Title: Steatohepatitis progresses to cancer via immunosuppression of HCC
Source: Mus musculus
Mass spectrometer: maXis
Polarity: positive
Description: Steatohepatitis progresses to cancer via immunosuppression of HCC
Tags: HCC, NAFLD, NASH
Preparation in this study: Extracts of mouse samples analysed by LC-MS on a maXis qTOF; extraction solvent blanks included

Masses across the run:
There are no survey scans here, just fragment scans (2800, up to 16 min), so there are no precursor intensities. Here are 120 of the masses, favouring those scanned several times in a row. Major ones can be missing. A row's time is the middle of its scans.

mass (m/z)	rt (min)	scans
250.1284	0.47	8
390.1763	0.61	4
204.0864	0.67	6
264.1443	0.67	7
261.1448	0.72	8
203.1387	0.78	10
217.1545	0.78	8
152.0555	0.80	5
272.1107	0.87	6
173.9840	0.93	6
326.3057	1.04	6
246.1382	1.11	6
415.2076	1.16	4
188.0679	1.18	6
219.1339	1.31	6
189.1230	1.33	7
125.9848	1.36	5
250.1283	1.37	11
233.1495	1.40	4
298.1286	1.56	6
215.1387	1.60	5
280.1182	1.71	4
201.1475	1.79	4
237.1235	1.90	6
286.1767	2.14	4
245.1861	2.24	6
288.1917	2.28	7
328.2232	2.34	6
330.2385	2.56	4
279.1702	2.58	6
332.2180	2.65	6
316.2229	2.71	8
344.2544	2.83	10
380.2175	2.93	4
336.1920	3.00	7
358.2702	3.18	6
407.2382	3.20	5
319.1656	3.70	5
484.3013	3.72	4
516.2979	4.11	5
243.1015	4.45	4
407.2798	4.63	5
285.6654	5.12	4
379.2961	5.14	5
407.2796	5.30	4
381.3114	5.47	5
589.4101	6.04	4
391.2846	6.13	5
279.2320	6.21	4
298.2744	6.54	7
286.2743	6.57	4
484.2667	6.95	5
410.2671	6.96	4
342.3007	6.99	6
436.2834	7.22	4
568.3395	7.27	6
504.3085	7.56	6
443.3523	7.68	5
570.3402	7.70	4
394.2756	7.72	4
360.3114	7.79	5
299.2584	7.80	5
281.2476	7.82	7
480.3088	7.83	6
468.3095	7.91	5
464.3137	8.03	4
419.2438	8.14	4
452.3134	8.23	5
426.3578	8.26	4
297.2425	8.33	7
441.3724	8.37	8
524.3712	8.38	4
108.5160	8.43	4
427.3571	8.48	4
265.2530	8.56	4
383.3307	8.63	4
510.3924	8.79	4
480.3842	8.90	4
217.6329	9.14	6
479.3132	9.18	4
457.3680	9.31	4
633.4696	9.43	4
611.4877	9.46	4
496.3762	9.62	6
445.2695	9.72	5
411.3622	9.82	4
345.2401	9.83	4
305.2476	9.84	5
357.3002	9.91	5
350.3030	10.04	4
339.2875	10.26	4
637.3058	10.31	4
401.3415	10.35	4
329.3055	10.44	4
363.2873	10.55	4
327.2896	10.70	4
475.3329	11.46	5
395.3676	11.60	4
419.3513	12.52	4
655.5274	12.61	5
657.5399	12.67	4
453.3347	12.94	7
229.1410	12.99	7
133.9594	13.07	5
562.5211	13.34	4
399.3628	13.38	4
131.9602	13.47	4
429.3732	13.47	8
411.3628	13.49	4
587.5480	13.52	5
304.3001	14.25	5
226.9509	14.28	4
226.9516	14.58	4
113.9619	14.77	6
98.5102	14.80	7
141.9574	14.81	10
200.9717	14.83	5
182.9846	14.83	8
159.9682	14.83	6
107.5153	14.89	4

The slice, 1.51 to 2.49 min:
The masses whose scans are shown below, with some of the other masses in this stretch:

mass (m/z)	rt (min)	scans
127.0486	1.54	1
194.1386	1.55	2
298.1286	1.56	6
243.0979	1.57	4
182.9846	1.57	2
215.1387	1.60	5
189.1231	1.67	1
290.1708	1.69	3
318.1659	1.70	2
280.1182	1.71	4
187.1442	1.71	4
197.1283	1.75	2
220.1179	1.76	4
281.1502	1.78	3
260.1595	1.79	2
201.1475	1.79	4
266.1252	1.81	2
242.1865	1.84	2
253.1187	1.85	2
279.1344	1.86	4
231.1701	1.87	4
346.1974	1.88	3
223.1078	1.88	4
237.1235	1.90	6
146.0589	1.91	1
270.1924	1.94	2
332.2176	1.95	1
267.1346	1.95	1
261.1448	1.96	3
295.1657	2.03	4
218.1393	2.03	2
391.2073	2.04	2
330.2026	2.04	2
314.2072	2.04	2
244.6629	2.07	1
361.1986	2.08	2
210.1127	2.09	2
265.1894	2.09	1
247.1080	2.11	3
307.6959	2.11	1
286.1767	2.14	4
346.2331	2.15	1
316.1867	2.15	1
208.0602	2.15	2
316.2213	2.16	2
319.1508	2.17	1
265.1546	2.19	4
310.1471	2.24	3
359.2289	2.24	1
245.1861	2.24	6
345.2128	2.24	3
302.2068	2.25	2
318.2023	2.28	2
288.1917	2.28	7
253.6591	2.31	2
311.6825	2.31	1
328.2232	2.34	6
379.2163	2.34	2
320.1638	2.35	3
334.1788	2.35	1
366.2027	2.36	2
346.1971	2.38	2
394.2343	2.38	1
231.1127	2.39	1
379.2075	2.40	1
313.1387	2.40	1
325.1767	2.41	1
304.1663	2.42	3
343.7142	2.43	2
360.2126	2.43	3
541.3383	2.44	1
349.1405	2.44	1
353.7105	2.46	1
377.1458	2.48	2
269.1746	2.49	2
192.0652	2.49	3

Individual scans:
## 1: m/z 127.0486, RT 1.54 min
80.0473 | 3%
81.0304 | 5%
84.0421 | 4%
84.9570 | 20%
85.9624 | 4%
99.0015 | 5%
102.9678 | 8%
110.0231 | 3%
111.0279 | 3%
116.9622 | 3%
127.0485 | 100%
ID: Mass differences fit HNCO to 84.0421. By mass alone: 110.0231 C5H4NO2+.

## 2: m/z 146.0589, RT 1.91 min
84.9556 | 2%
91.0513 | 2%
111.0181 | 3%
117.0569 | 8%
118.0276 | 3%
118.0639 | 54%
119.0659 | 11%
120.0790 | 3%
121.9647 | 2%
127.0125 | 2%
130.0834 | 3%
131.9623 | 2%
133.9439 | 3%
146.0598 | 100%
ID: Mass differences fit CO to 118.0639. By mass alone: 118.0639 C8H8N+.

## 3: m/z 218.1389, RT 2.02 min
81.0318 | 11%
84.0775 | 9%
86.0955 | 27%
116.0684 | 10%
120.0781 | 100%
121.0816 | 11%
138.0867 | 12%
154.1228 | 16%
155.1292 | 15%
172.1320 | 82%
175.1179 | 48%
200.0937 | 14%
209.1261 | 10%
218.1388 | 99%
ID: The ion is C10H20NO4+. Estimated probability 0.99. Class: Carboxylic acids and derivatives.
Peak formulas, by exact mass: 86.0955 C5H12N+; 154.1228 C9H16NO+; 172.1320 C9H18NO2+; 218.1388 C10H20NO4+ (precursor)

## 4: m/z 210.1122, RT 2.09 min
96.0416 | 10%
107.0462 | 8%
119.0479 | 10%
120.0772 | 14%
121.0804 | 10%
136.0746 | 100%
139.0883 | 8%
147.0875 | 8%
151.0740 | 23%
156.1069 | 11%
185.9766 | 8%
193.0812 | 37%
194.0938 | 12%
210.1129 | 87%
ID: C11H16NO3+; most likely C11H15NO3 as [M+H]+. No structure assigned. Estimated probability 0.96. Class: Carboxylic acids and derivatives.
Peak formulas, by exact mass: 119.0479 C8H7O+; 136.0746 C8H10NO+; 151.0740 C9H11O2+; 210.1129 C11H16NO3+ (precursor)
Ranked candidates for C11H15NO3 [M+H]+: Tyrosine ethyl ester, CCOC(=O)C(N)Cc1ccc(O)cc1, p=35%; something else, p=65%

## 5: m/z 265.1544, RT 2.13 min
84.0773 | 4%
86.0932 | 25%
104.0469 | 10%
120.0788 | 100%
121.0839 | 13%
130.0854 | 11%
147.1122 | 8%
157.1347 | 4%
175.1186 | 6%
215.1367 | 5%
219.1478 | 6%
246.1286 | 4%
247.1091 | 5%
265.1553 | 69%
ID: By mass alone: 147.1122 C6H15N2O2+, 130.0854 C6H12NO2+.

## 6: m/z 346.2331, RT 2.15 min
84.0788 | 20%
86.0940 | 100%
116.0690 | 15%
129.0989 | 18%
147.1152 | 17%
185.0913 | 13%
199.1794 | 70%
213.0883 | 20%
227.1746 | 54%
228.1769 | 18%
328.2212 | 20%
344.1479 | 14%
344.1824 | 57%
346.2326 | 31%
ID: The ion is C16H32N3O5+. A better scan would help confirm this.

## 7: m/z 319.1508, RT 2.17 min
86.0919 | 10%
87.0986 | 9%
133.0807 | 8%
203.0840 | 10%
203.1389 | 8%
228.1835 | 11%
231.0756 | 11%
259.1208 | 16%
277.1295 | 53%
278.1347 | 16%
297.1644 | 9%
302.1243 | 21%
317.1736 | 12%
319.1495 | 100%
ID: Tentative composition C14H19N6O3+. A better scan would help confirm this.

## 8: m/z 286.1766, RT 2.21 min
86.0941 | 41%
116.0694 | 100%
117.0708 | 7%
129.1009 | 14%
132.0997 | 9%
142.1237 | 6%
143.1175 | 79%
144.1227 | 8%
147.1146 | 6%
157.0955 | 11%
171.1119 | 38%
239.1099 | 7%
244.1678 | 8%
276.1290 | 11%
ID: C13H24N3O4+; most likely C13H23N3O4 as [M+H]+. No structure assigned. A better scan would help confirm this. Estimated probability 0.82.
Peak formulas, by exact mass: 116.0694 C5H10NO2+; 129.1009 C6H13N2O+; 143.1175 C7H15N2O+; 157.0955 C7H13N2O2+; 171.1119 C8H15N2O2+
Ranked candidates for C13H23N3O4 [M+H]+: Gly-Leu-Pro, CC(C)CC(NC(=O)CN)C(=O)N1CCCC1C(=O)O, p=15%; Gly-Ile-Pro, CCC(C)C(NC(=O)CN)C(=O)N1CCCC1C(=O)O, p=10%; CC(C)CC(N)C(=O)NCC(=O)N1CCCC1C(=O)O, p=8%; Ile-Gly-Pro, CCC(C)C(N)C(=O)NCC(=O)N1CCCC1C(=O)O, p=6%; Ala-Val-Pro, CC(N)C(=O)NC(C(=O)N1CCCC1C(=O)O)C(C)C, p=5%; something else, p=56%

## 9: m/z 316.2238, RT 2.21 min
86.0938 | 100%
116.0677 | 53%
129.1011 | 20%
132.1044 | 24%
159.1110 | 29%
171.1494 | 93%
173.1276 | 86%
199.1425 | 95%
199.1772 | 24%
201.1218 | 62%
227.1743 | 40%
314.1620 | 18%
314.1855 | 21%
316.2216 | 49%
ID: Tentative composition C15H30N3O4+. A better scan would help confirm this.

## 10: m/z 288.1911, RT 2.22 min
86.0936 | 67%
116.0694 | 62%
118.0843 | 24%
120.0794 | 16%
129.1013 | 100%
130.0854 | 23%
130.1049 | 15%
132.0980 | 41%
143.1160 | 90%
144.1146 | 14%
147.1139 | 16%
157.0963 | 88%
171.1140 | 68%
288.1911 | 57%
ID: Tentative composition C13H26N3O4+. A better scan would help confirm this.

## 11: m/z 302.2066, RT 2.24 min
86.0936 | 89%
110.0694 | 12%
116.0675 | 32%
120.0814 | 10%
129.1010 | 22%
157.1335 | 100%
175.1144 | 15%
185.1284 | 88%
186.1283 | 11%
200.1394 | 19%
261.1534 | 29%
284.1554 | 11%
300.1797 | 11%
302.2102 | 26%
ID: C14H28N3O4+; most likely C14H27N3O4 as [M+H]+. No structure assigned. A better scan would help confirm this. Estimated probability 0.91.
Peak formulas, by exact mass: 129.1010 C6H13N2O+; 157.1335 C8H17N2O+; 185.1284 C9H17N2O2+
Ranked candidates for C14H27N3O4 [M+H]+: Ala-Leu-Val, CC(C)CC(NC(=O)C(C)N)C(=O)NC(C(=O)O)C(C)C, p=16%; Ala-Ile-Val, CCC(C)C(NC(=O)C(C)N)C(=O)NC(C(=O)O)C(C)C, p=8%; Ala-Val-Leu, CC(C)CC(NC(=O)C(NC(=O)C(C)N)C(C)C)C(=O)O, p=3%; something else, p=73%

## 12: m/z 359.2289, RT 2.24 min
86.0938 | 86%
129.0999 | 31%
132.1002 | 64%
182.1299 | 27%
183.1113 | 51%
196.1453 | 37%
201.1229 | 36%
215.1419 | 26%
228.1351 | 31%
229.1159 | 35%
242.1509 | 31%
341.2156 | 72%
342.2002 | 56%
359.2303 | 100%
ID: Mass differences fit NH3 to 342.2002, H2O to 341.2156.

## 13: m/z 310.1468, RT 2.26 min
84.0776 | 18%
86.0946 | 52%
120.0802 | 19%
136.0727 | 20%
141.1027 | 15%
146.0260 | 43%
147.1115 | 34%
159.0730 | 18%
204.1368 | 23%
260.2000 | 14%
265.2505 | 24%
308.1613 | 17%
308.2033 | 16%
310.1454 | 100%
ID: Tentative composition C16H24NO3S+. A better scan would help confirm this.

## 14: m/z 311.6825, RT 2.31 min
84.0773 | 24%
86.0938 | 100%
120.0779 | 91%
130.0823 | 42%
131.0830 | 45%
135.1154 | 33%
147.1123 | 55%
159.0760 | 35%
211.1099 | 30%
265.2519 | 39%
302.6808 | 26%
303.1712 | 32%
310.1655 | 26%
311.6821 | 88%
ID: No confident match or formula.

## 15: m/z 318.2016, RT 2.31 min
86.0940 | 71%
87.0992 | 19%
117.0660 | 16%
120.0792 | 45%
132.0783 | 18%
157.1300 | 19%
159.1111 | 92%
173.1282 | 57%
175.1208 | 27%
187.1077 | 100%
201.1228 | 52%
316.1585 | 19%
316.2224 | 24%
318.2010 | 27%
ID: C14H28N3O5+; most likely C14H27N3O5 as [M+H]+. No structure assigned. A better scan would help confirm this. Estimated probability 0.73.
Peak formulas, by exact mass: 117.0660 C4H9N2O2+; 120.0792 C8H10N+; 159.1111 C7H15N2O2+; 173.1282 C8H17N2O2+; 187.1077 C8H15N2O3+; 201.1228 C9H17N2O3+; 318.2010 C14H28N3O5+ (precursor)
Ranked candidates for C14H27N3O5 [M+H]+: Leu-Ser-Val, CC(C)CC(N)C(=O)NC(CO)C(=O)NC(C(=O)O)C(C)C, p=11%; Ser-Val-Ile, CCC(C)C(NC(=O)C(NC(=O)C(N)CO)C(C)C)C(=O)O, p=9%; Ile-Ser-Val, CCC(C)C(N)C(=O)NC(CO)C(=O)NC(C(=O)O)C(C)C, p=6%; Ser-Ile-Val, CCC(C)C(NC(=O)C(N)CO)C(=O)NC(C(=O)O)C(C)C, p=6%; Val-Ser-Ile, CCC(C)C(NC(=O)C(CO)NC(=O)C(N)C(C)C)C(=O)O, p=5%; something else, p=63%

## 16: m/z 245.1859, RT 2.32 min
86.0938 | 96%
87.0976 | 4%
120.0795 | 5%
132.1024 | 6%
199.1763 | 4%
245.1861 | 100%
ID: The ion is C12H25N2O3+. A better scan would help confirm this.

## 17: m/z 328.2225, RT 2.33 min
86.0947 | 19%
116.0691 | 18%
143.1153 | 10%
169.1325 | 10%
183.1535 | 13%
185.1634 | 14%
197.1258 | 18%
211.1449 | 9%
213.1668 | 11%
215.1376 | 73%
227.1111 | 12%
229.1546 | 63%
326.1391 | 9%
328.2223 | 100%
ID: The ion is C16H30N3O4+. A better scan would help confirm this.

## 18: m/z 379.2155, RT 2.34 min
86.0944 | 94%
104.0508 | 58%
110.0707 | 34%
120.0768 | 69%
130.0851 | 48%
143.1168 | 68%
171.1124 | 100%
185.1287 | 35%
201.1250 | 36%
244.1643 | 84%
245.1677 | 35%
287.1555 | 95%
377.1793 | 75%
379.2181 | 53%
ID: By mass alone: 171.1124 C8H15N2O2+, 110.0707 C5H8N3+.

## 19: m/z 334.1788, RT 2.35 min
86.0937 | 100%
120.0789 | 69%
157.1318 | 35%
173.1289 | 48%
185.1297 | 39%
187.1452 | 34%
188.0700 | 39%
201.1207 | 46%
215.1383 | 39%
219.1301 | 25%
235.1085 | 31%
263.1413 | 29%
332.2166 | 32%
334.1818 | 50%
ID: No annotation.

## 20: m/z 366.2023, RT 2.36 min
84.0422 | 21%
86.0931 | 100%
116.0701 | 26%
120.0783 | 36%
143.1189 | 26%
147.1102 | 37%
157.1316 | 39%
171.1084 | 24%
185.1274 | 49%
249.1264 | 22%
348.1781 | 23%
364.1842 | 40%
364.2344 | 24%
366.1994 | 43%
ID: Tentative composition C18H28N3O5+.

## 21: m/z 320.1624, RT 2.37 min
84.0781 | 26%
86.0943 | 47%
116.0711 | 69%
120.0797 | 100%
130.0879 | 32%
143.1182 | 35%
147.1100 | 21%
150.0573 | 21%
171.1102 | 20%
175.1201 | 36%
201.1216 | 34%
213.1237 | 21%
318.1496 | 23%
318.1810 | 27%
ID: By mass alone: 120.0797 C8H10N+.

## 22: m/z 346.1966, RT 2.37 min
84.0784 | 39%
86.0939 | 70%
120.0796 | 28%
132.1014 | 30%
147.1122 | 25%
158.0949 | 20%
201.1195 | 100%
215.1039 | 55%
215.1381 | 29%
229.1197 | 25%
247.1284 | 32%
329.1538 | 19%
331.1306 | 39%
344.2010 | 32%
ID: Tentative composition C15H28N3O6+.

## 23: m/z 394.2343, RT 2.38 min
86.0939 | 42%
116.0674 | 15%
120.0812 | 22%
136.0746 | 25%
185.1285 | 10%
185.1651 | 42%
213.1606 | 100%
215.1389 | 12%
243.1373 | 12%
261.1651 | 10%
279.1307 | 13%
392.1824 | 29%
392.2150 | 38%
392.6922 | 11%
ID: Tentative composition C20H32N3O5+.

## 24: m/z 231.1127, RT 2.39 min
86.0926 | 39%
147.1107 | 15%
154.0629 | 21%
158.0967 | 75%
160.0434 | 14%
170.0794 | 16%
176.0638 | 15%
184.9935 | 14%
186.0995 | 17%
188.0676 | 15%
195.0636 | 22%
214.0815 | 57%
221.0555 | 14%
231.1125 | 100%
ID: Tentative composition C13H15N2O2+. Much of the strong signal is not assigned to this ion.

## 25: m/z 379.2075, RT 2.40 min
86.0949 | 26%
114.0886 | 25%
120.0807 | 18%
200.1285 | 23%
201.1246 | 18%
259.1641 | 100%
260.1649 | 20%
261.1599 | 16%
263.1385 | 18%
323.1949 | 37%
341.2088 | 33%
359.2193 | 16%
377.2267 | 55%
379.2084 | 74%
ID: By mass alone: 120.0807 C8H10N+.

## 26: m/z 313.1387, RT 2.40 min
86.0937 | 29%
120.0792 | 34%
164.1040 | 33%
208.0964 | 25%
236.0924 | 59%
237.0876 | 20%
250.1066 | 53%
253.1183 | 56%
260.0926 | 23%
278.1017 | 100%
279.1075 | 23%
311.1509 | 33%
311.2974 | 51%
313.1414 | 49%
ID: Tentative composition C14H21N2O6+. A better scan would help confirm this.

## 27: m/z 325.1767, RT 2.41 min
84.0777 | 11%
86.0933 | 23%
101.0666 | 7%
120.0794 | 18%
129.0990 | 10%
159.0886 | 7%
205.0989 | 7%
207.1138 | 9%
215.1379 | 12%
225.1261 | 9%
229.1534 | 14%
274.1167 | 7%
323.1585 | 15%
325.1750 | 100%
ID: No confident match or formula.

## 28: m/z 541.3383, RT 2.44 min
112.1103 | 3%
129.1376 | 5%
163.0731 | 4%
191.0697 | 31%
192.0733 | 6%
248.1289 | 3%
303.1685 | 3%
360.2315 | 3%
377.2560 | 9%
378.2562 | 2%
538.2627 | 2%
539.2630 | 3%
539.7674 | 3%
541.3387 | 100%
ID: C30H45N4O5+; most likely C30H44N4O5 as [M+H]+. No structure assigned. Estimated probability 0.91.
Peak formulas, by exact mass: 129.1376 C7H17N2+; 163.0731 C8H9N3O+•; 191.0697 C11H11O3+; 248.1289 C17H16N2+•; 303.1685 C17H23N2O3+; 360.2315 C25H30NO+; 377.2560 C25H33N2O+; 541.3387 C30H45N4O5+ (precursor)

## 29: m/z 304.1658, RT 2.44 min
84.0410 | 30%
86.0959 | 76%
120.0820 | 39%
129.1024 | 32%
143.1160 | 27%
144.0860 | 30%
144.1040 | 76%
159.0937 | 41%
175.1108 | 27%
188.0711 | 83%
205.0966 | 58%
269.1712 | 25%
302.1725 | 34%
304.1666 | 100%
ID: By mass alone: 86.0959 C5H12N+.

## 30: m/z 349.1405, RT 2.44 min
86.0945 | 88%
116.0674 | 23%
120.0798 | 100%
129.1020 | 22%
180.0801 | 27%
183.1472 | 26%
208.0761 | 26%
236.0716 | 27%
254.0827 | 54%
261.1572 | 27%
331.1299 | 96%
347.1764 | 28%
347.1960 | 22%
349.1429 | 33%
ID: Tentative composition C17H21N2O6+. A better scan would help confirm this.

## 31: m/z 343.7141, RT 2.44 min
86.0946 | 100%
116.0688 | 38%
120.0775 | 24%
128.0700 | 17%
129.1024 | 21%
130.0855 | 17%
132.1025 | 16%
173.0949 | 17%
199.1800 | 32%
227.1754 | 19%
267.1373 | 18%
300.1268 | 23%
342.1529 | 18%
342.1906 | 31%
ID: By mass alone: 130.0855 C6H12NO2+, 128.0700 C6H10NO2+.

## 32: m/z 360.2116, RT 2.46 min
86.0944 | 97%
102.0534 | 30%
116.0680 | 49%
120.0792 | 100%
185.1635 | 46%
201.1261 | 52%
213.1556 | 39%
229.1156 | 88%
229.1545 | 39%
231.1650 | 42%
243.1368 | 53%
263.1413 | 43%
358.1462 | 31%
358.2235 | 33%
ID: The ion is C16H30N3O6+. A better scan would help confirm this.

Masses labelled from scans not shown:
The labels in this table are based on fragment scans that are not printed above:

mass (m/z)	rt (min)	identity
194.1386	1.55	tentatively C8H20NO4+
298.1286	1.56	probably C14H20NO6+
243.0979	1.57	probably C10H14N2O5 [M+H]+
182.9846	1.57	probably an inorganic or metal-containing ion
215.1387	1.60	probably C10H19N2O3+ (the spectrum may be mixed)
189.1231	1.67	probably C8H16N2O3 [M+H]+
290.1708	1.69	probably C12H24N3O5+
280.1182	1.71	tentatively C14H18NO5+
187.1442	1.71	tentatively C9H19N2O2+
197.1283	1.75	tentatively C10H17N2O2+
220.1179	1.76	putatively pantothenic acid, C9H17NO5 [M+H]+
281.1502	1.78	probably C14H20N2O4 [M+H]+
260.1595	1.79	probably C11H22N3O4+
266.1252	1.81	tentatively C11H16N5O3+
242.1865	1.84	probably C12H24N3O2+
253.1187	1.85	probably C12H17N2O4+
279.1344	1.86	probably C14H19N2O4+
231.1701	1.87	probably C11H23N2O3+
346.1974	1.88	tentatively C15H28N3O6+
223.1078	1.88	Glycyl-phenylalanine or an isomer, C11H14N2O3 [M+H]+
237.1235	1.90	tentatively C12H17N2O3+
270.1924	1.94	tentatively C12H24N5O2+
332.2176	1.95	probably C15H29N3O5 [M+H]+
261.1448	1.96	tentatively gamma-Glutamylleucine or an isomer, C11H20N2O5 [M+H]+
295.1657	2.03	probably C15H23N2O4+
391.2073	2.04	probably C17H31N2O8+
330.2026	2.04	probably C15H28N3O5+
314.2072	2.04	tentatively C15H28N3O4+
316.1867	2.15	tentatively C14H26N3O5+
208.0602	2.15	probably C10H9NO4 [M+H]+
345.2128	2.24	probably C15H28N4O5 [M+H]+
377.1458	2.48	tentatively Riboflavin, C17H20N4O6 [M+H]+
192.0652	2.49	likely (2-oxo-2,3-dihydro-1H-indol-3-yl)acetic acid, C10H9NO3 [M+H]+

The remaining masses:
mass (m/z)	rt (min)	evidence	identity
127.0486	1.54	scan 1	unlabelled
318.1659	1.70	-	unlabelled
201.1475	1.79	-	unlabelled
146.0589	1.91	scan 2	unlabelled
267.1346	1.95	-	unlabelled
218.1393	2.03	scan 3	C10H20NO4+
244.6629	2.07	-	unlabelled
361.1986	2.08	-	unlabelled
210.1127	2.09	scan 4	probably C11H15NO3 [M+H]+
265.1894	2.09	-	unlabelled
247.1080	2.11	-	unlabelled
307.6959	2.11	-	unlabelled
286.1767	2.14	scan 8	probably C13H23N3O4 [M+H]+
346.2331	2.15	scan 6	probably C16H32N3O5+
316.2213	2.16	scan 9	tentatively C15H30N3O4+
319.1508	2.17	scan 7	tentatively C14H19N6O3+
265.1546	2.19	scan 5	unlabelled
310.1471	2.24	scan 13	tentatively C16H24NO3S+
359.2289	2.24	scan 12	unlabelled
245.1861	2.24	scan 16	probably C12H25N2O3+
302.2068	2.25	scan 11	probably C14H27N3O4 [M+H]+
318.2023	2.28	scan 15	probably C14H27N3O5 [M+H]+
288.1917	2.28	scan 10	tentatively C13H26N3O4+
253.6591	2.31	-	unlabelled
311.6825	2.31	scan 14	unlabelled
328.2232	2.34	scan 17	probably C16H30N3O4+
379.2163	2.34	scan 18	unlabelled
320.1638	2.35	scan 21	unlabelled
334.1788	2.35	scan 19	unlabelled
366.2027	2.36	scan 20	tentatively C18H28N3O5+
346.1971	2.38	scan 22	tentatively C15H28N3O6+
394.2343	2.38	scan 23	tentatively C20H32N3O5+
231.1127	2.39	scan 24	tentatively C13H15N2O2+ (the spectrum may be mixed)
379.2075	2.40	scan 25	unlabelled
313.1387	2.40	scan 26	tentatively C14H21N2O6+
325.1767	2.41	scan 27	unlabelled
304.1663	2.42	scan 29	unlabelled
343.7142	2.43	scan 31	unlabelled
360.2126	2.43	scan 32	probably C16H30N3O6+
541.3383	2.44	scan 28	probably C30H44N4O5 [M+H]+
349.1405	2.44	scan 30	tentatively C17H21N2O6+
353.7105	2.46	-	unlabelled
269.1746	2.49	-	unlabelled